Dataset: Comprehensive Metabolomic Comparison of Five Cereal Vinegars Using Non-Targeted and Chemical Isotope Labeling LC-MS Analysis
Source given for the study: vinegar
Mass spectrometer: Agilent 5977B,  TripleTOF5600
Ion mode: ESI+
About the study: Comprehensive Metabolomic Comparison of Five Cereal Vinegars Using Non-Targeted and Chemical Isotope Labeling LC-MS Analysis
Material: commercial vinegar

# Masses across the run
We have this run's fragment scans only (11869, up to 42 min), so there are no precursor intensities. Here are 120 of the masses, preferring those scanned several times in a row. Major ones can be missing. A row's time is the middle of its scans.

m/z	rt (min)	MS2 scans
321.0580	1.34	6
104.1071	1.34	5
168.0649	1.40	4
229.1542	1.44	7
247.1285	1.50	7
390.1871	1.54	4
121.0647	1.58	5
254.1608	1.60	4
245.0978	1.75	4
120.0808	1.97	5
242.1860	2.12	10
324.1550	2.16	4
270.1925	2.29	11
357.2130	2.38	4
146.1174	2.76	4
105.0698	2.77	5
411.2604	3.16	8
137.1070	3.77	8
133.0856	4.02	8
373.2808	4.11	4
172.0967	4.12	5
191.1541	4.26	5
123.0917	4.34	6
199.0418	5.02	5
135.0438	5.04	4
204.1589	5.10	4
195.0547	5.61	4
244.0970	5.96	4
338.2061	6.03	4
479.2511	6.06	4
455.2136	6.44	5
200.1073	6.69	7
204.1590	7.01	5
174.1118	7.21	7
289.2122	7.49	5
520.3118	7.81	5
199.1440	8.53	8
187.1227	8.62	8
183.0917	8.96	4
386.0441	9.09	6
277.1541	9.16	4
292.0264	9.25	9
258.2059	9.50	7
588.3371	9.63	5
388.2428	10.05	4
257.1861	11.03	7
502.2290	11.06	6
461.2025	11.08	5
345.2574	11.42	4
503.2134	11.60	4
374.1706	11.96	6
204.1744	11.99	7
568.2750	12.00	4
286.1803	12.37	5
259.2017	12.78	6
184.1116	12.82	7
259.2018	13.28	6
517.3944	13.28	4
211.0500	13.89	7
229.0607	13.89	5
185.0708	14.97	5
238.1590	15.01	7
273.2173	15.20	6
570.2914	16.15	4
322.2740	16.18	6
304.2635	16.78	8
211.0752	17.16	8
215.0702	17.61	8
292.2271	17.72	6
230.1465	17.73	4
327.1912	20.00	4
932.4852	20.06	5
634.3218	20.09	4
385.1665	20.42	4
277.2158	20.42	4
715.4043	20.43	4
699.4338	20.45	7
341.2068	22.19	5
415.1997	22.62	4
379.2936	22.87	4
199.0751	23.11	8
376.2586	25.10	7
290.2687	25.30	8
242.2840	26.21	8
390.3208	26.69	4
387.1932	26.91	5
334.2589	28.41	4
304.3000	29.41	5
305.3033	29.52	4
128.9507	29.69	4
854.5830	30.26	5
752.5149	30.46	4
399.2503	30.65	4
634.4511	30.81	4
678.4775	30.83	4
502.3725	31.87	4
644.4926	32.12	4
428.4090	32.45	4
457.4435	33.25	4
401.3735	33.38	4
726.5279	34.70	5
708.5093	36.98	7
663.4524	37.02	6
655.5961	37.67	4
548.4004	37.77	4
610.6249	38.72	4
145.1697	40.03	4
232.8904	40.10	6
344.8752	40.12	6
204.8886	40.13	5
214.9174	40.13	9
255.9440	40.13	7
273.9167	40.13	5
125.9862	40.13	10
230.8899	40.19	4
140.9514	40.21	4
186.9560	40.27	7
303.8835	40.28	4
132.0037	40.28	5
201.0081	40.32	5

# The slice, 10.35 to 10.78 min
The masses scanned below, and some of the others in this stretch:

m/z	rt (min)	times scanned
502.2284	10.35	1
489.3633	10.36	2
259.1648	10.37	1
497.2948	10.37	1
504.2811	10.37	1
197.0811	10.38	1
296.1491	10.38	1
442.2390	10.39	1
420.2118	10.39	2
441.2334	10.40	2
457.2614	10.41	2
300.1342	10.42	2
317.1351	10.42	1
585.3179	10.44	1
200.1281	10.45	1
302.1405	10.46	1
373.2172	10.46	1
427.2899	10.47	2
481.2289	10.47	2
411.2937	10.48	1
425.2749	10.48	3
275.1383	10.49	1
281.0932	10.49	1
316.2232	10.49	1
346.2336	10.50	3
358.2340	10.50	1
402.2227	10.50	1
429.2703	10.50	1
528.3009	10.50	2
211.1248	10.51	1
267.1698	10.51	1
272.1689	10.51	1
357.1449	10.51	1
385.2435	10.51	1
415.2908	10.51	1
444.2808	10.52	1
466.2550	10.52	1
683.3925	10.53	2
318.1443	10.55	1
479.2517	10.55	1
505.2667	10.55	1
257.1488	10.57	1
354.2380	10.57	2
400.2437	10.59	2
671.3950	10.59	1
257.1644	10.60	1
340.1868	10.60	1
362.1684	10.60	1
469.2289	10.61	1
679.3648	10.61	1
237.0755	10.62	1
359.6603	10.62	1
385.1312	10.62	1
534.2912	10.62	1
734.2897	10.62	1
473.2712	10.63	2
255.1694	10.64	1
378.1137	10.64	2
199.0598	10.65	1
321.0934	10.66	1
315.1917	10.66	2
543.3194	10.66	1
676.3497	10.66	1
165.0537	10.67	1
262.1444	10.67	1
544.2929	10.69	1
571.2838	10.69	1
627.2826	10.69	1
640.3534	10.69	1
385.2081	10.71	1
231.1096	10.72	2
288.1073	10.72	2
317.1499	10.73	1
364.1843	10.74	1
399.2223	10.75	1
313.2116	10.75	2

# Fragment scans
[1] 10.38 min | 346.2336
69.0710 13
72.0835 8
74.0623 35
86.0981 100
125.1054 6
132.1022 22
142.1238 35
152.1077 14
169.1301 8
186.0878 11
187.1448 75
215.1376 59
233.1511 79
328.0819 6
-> The ion is C16H32N3O5+. Confidence 1.00. Likely class: Polypeptides.
Peak assignments:
  69.0710 C5H9+
  132.1022 C6H14NO2+
  142.1238 C8H16NO+
  152.1077 C9H14NO+
  186.0878 C7H12N3O3+
  187.1448 C9H19N2O2+
  215.1376 C10H19N2O3+
  233.1511 C10H21N2O4+

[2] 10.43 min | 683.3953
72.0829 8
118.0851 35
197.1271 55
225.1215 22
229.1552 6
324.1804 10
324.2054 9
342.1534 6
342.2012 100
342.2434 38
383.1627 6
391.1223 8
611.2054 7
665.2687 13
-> C32H55N6O10+; most likely C16H27N3O5 as [2M+H]+. No structure assigned. This ion alone may not settle the call. Confidence 0.77.
Peak assignments:
  229.1552 C11H21N2O3+
  342.2434 C22H32NO2+
  391.1223 C12H19N6O9+

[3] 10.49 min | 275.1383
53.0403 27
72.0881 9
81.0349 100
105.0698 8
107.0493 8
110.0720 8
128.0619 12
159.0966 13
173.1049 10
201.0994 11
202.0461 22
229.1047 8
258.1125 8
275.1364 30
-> By mass alone: 105.0698 C8H9+.

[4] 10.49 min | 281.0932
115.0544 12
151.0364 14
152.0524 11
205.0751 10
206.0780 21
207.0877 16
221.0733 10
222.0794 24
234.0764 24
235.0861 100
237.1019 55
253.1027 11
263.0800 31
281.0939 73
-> Precursor loses C2H4O2 to 221.0733, C5H7NO3 to 152.0524. By mass alone: 115.0544 C9H7+.

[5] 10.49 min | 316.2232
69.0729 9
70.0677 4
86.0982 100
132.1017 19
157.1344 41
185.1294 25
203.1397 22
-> C15H30N3O4+; most likely C15H29N3O4 as [M+H]+. No structure assigned. This scan alone may not settle the call. Confidence 0.92.
Ranked candidates for C15H29N3O4 [M+H]+:
  12% Leu-Ala-Leu, CC(C)CC(N)C(=O)NC(C)C(=O)NC(CC(C)C)C(=O)O
  88% none of these
Peak assignments:
  132.1017 C6H14NO2+
  157.1344 C8H17N2O+
  185.1294 C9H17N2O2+
  203.1397 C9H19N2O3+

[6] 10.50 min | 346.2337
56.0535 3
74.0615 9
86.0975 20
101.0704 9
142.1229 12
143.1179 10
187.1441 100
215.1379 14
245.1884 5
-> Tentatively Thr-Ile-Leu, CCC(C)C(NC(=O)C(N)C(C)O)C(=O)NC(CC(C)C)C(=O)O or a related isomer (C16H31N3O5, [M+H]+). Confidence 0.51. Likely class: Polypeptides.
Ranked candidates for C16H31N3O5 [M+H]+:
  4% Thr-Ile-Leu, CCC(C)C(NC(=O)C(N)C(C)O)C(=O)NC(CC(C)C)C(=O)O
  4% Thr-Ile-Ile, CCC(C)C(NC(=O)C(NC(=O)C(N)C(C)O)C(C)CC)C(=O)O
  4% Thr-Leu-Leu, CC(C)CC(NC(=O)C(CC(C)C)NC(=O)C(N)C(C)O)C(=O)O
  4% Thr-Leu-Ile, CCC(C)C(NC(=O)C(CC(C)C)NC(=O)C(N)C(C)O)C(=O)O
  84% none of these
Peak assignments:
  86.0975 C5H12N+
  101.0704 C4H9N2O+
  142.1229 C8H16NO+
  143.1179 C7H15N2O+
  187.1441 C9H19N2O2+
  215.1379 C10H19N2O3+

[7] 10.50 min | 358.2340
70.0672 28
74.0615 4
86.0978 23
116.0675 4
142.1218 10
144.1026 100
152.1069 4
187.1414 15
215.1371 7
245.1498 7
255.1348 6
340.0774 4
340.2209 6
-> Candidate ion formulas, none certain: C17H32N3O5+ 0.13.

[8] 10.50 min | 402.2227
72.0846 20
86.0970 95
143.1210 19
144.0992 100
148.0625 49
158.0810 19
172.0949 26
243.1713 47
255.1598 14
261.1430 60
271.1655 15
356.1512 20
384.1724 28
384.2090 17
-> By mass alone: 86.0970 C5H12N+.

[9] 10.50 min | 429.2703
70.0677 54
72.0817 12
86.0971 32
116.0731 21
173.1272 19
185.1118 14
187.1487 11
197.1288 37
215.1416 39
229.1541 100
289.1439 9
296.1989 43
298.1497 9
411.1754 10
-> The ion is C20H37N4O6+. Confidence 0.91.
Peak assignments:
  72.0817 C4H10N+
  86.0971 C5H12N+
  173.1272 C8H17N2O2+
  187.1487 C14H19+
  197.1288 C10H17N2O2+
  229.1541 C11H21N2O3+
  289.1439 C17H21O4+

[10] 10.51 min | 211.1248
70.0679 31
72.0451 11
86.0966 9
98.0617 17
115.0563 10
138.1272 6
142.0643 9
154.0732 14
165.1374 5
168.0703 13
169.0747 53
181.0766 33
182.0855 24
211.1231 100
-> By mass alone: 86.0966 C5H12N+.

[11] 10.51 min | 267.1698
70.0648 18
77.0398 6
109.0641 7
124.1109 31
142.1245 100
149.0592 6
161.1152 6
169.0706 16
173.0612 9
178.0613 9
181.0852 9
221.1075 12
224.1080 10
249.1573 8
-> C14H23N2O3+; most likely C14H22N2O3 as [M+H]+. No structure assigned. Some main peaks are unassigned, so the spectrum may be mixed.

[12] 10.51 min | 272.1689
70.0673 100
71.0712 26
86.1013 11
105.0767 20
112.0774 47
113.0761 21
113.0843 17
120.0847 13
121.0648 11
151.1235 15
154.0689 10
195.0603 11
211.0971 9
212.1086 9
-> Best ion formula, uncertain: C13H23N2O4+. The selected precursor is its M+1 isotope peak.

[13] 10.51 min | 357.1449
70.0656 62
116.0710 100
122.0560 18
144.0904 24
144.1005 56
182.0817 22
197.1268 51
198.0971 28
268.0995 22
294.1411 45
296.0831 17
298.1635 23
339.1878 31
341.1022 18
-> By mass alone: 116.0710 C5H10NO2+, 70.0656 C4H8N+.

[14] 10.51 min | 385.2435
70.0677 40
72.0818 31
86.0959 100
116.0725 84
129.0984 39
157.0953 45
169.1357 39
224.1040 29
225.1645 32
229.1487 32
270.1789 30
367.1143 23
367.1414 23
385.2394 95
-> By mass alone: 86.0959 C5H12N+, 72.0818 C4H10N+.

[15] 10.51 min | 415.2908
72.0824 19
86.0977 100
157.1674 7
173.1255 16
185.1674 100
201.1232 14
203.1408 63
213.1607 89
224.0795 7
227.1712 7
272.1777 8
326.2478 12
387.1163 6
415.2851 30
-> C20H39N4O5+; most likely C20H38N4O5 as [M+H]+. No structure assigned. Confidence 0.95. Likely class: Polypeptides.
Peak assignments:
  86.0977 C5H12N+
  201.1232 C9H17N2O3+
  203.1408 C9H19N2O3+
  213.1607 C11H21N2O2+

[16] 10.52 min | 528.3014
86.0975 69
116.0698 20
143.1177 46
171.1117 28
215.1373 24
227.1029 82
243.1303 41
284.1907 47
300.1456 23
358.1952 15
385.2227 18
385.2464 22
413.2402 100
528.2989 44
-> C24H42N5O8+; most likely C24H41N5O8 as [M+H]+. No structure assigned. Confidence 0.98.
Peak assignments:
  86.0975 C5H12N+
  116.0698 C5H10NO2+
  143.1177 C7H15N2O+
  227.1029 C10H15N2O4+
  243.1303 C6H19N4O6+
  300.1456 C14H22NO6+
  413.2402 C19H33N4O6+
  528.2989 C24H42N5O8+ (precursor)

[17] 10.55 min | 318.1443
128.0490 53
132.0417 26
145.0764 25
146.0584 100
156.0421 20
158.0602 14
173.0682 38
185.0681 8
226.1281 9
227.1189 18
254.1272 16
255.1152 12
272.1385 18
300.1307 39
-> C16H20N3O4+; most likely C16H19N3O4 as [M+H]+. No structure assigned. Confidence 0.85.
Peak assignments:
  128.0490 C9H6N+
  145.0764 C9H9N2+
  158.0602 C10H8NO+
  227.1189 C14H15N2O+
  254.1272 C15H16N3O+
  272.1385 C15H18N3O2+

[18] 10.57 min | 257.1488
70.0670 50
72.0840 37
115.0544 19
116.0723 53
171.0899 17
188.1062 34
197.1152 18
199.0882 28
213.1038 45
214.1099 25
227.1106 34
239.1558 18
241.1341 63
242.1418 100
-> Best ion formula, uncertain: C12H21N2O4+. The call may need more than this one scan.

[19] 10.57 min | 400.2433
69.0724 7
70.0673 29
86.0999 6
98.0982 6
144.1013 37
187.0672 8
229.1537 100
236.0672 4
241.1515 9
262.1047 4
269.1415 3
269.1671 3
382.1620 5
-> C19H34N3O6+; most likely C19H33N3O6 as [M+H]+. No structure assigned. Confidence 0.92.
Ranked candidates for C19H33N3O6 [M+H]+:
  11% CCC(C)C(NC(=O)C1CCCN1C(=O)C(NC(=O)C(C)O)C(C)C)C(=O)O (in silico)
  3% COC(=O)C(NC(=O)C1CCCN1C(=O)C(NC(=O)C(C)O)C(C)C)C(C)C (in silico)
  86% none of these
Peak assignments:
  144.1013 C7H14NO2+
  229.1537 C11H21N2O3+
  262.1047 C9H16N3O6+

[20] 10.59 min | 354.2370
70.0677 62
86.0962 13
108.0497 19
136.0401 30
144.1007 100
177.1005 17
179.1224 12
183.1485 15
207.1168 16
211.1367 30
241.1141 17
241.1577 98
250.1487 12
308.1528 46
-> C18H32N3O4+; most likely C18H31N3O4 as [M+H]+. No structure assigned.

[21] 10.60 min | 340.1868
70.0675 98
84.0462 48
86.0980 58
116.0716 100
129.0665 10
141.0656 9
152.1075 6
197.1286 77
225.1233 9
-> Tentatively CCC(C)C(NC(=O)C1CCC(=O)N1)C(=O)N1CCCC1C(=O)O or a related isomer (C16H25N3O5, [M+H]+). Some main peaks are unassigned, so the spectrum may be mixed.

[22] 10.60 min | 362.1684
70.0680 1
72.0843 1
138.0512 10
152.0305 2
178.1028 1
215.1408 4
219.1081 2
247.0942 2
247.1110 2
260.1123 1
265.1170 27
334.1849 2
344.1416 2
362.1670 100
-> Appears at about the same time as scan 21, and the two masses fit one molecule, C16H25N3O5, as [M+H]+ there and [M+Na]+ here. So this ion is probably C16H25N3NaO5+.
Ranked candidates for C16H25N3O5 [M+Na]+:
  29% CCC(C)C(NC(=O)C1CCC(=O)N1)C(=O)N1CCCC1C(=O)O
  26% CC(C)CC(NC(=O)C1CCC(=O)N1)C(=O)N1CCCC1C(=O)O
  45% none of these
Peak assignments:
  247.0942 C12H16NaO4+
  362.1670 C16H25N3NaO5+ (precursor)

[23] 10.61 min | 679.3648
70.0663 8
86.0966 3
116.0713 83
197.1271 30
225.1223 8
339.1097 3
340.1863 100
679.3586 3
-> Comes out with scan 21, and together they fit one molecule, C16H25N3O5, as [M+H]+ there and [2M+H]+ here. That would make the ion C32H51N6O10+.
Peak assignments:
  70.0663 C4H8N+
  116.0713 C5H10NO2+
  340.1863 C16H26N3O5+
  679.3586 C32H51N6O10+ (precursor)

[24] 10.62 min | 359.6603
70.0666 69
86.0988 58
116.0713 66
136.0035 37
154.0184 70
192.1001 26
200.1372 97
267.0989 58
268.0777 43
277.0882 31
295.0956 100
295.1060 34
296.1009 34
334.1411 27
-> By mass alone: 116.0713 C5H10NO2+.

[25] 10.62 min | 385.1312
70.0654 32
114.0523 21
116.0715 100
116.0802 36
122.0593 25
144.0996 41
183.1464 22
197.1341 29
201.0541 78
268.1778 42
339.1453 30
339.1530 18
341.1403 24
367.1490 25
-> Best ion formula, uncertain: C21H22ClN2O3+. Confidence 0.66.
Ranked candidates for C21H21ClN2O3 [M+H]+:
  46% clodoxopone, O=c1oc(CCN2CCN(c3ccccc3)CC2)c(-c2ccc(Cl)cc2)o1
  54% none of these
Peak assignments:
  70.0654 C4H8N+
  116.0715 C5H10NO2+
  122.0593 C7H8NO+
  197.1341 C15H17+
  201.0541 C12H9O3+
  341.1403 C20H22ClN2O+

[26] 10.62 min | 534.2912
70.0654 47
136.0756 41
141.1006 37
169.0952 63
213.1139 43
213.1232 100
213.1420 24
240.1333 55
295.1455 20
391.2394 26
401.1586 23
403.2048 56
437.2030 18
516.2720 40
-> By mass alone: 70.0654 C4H8N+.

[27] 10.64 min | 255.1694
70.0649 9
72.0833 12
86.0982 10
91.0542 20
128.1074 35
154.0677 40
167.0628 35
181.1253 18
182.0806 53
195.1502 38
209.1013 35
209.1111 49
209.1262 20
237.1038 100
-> Best ion formula, uncertain: C13H23N2O3+. The call may need more than this one scan. Some main peaks are unassigned, so the spectrum may be mixed.

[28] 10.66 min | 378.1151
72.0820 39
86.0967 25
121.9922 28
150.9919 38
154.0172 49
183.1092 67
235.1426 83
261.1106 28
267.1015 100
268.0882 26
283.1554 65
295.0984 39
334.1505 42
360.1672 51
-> By mass alone: 86.0967 C5H12N+, 72.0820 C4H10N+.

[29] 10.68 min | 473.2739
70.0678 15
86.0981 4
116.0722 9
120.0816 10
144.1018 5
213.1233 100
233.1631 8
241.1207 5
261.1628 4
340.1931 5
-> C25H37N4O5+; most likely C25H36N4O5 as [M+H]+. No structure assigned. Confidence 0.94. Likely class: Polypeptides.
Ranked candidates for C25H36N4O5 [M+H]+:
  11% Ile-Phe-Pro-Pro, CCC(C)C(N)C(=O)NC(Cc1ccccc1)C(=O)N1CCCC1C(=O)N1CCCC1C(=O)O
  11% CCC(C)C(NC(=O)C(N)Cc1ccccc1)C(=O)N1CCCC1C(=O)N1CCCC1C(=O)O (in silico)
  9% CC(C)CC(NC(=O)C(N)Cc1ccccc1)C(=O)N1CCCC1C(=O)N1CCCC1C(=O)O (in silico)
  69% none of these
Peak assignments:
  120.0816 C8H10N+
  144.1018 C7H14NO2+
  213.1233 C10H17N2O3+

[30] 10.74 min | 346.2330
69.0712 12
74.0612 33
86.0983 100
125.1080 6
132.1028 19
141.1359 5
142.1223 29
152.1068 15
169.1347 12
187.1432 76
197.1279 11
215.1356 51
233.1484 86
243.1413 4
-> The ion is C16H32N3O5+. Confidence 1.00. Likely class: Polypeptides.
Peak assignments:
  69.0712 C5H9+
  74.0612 C3H8NO+
  125.1080 C7H13N2+
  132.1028 C6H14NO2+
  142.1223 C8H16NO+
  152.1068 C9H14NO+
  169.1347 C9H17N2O+
  187.1432 C9H19N2O2+
  197.1279 C10H17N2O2+
  233.1484 C10H21N2O4+

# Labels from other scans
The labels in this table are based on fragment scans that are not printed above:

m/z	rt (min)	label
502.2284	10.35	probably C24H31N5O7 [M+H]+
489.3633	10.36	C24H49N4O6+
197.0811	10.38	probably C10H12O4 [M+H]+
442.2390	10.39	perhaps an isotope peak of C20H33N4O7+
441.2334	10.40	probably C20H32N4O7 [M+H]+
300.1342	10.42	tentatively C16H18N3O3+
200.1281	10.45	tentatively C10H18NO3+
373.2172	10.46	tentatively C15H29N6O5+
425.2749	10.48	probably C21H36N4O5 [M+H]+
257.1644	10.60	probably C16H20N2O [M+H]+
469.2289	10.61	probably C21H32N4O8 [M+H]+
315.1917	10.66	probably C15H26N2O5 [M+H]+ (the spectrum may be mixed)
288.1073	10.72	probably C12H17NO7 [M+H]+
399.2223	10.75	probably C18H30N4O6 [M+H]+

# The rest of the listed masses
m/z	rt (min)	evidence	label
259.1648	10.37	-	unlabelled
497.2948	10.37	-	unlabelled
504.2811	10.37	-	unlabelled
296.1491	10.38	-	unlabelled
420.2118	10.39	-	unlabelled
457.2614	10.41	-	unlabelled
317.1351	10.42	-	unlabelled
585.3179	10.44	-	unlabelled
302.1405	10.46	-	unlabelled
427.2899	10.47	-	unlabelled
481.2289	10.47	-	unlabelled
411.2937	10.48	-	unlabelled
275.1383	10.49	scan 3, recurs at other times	unlabelled (perhaps background, or a peak's tail)
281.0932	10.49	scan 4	unlabelled
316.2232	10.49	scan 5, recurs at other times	probably C15H29N3O4 [M+H]+ (perhaps background, or a peak's tail)
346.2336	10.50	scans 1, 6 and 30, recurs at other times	tentatively Thr-Ile-Leu or an isomer, C16H31N3O5 [M+H]+ (perhaps background, or a peak's tail)
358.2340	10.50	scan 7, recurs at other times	unlabelled (perhaps background, or a peak's tail)
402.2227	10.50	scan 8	unlabelled
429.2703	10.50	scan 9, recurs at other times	C20H37N4O6+ (perhaps background, or a peak's tail)
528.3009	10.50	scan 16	probably C24H41N5O8 [M+H]+
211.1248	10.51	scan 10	unlabelled
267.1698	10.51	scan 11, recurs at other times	probably C14H22N2O3 [M+H]+ (the spectrum may be mixed) (perhaps background, or a peak's tail)
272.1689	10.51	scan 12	perhaps an isotope peak of C13H23N2O4+
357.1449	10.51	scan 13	unlabelled
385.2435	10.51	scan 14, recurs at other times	unlabelled (perhaps background, or a peak's tail)
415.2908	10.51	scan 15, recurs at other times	probably C20H38N4O5 [M+H]+ (perhaps background, or a peak's tail)
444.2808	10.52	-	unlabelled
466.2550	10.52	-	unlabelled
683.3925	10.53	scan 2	probably C16H27N3O5 [2M+H]+
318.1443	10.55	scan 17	probably C16H19N3O4 [M+H]+
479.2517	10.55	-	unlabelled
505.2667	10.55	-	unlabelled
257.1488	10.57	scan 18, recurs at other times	tentatively C12H21N2O4+ (perhaps background, or a peak's tail)
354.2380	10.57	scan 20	probably C18H31N3O4 [M+H]+
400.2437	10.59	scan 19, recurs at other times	probably C19H33N3O6 [M+H]+ (perhaps background, or a peak's tail)
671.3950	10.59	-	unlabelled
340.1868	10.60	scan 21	tentatively CCC(C)C(NC(=O)C1CCC(=O)N1)C(=O)N1CCCC1C(=O)O or an isomer, C16H25N3O5 [M+H]+ (the spectrum may be mixed)
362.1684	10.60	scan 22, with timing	probably [M+Na]+ of the molecule that gives 340.1868 (tentatively CCC(C)C(NC(=O)C1CCC(=O)N1)C(=O)N1CCCC1C(=O)O or an isomer)
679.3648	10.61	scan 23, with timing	probably [2M+H]+ of the molecule that gives 340.1868 (tentatively CCC(C)C(NC(=O)C1CCC(=O)N1)C(=O)N1CCCC1C(=O)O or an isomer)
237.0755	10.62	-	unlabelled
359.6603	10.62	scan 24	unlabelled
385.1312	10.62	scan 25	tentatively C21H22ClN2O3+
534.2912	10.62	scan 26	unlabelled
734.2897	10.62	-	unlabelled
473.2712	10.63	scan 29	probably C25H36N4O5 [M+H]+
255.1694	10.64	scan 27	tentatively C13H23N2O3+ (the spectrum may be mixed)
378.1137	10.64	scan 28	unlabelled
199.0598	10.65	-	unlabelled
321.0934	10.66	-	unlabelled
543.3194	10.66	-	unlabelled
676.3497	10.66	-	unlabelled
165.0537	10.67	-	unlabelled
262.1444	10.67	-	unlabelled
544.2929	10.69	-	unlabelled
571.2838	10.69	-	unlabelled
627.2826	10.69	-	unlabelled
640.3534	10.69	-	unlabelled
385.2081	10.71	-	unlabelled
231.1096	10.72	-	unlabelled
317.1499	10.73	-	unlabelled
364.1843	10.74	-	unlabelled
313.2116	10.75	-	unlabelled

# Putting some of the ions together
- At 10.60 min, 3 masses probably come from one molecule, tentatively CCC(C)C(NC(=O)C1CCC(=O)N1)C(=O)N1CCCC1C(=O)O or an isomer (C16H25N3O5): 340.1868 [M+H]+, 362.1684 [M+Na]+ and 679.3648 [2M+H]+.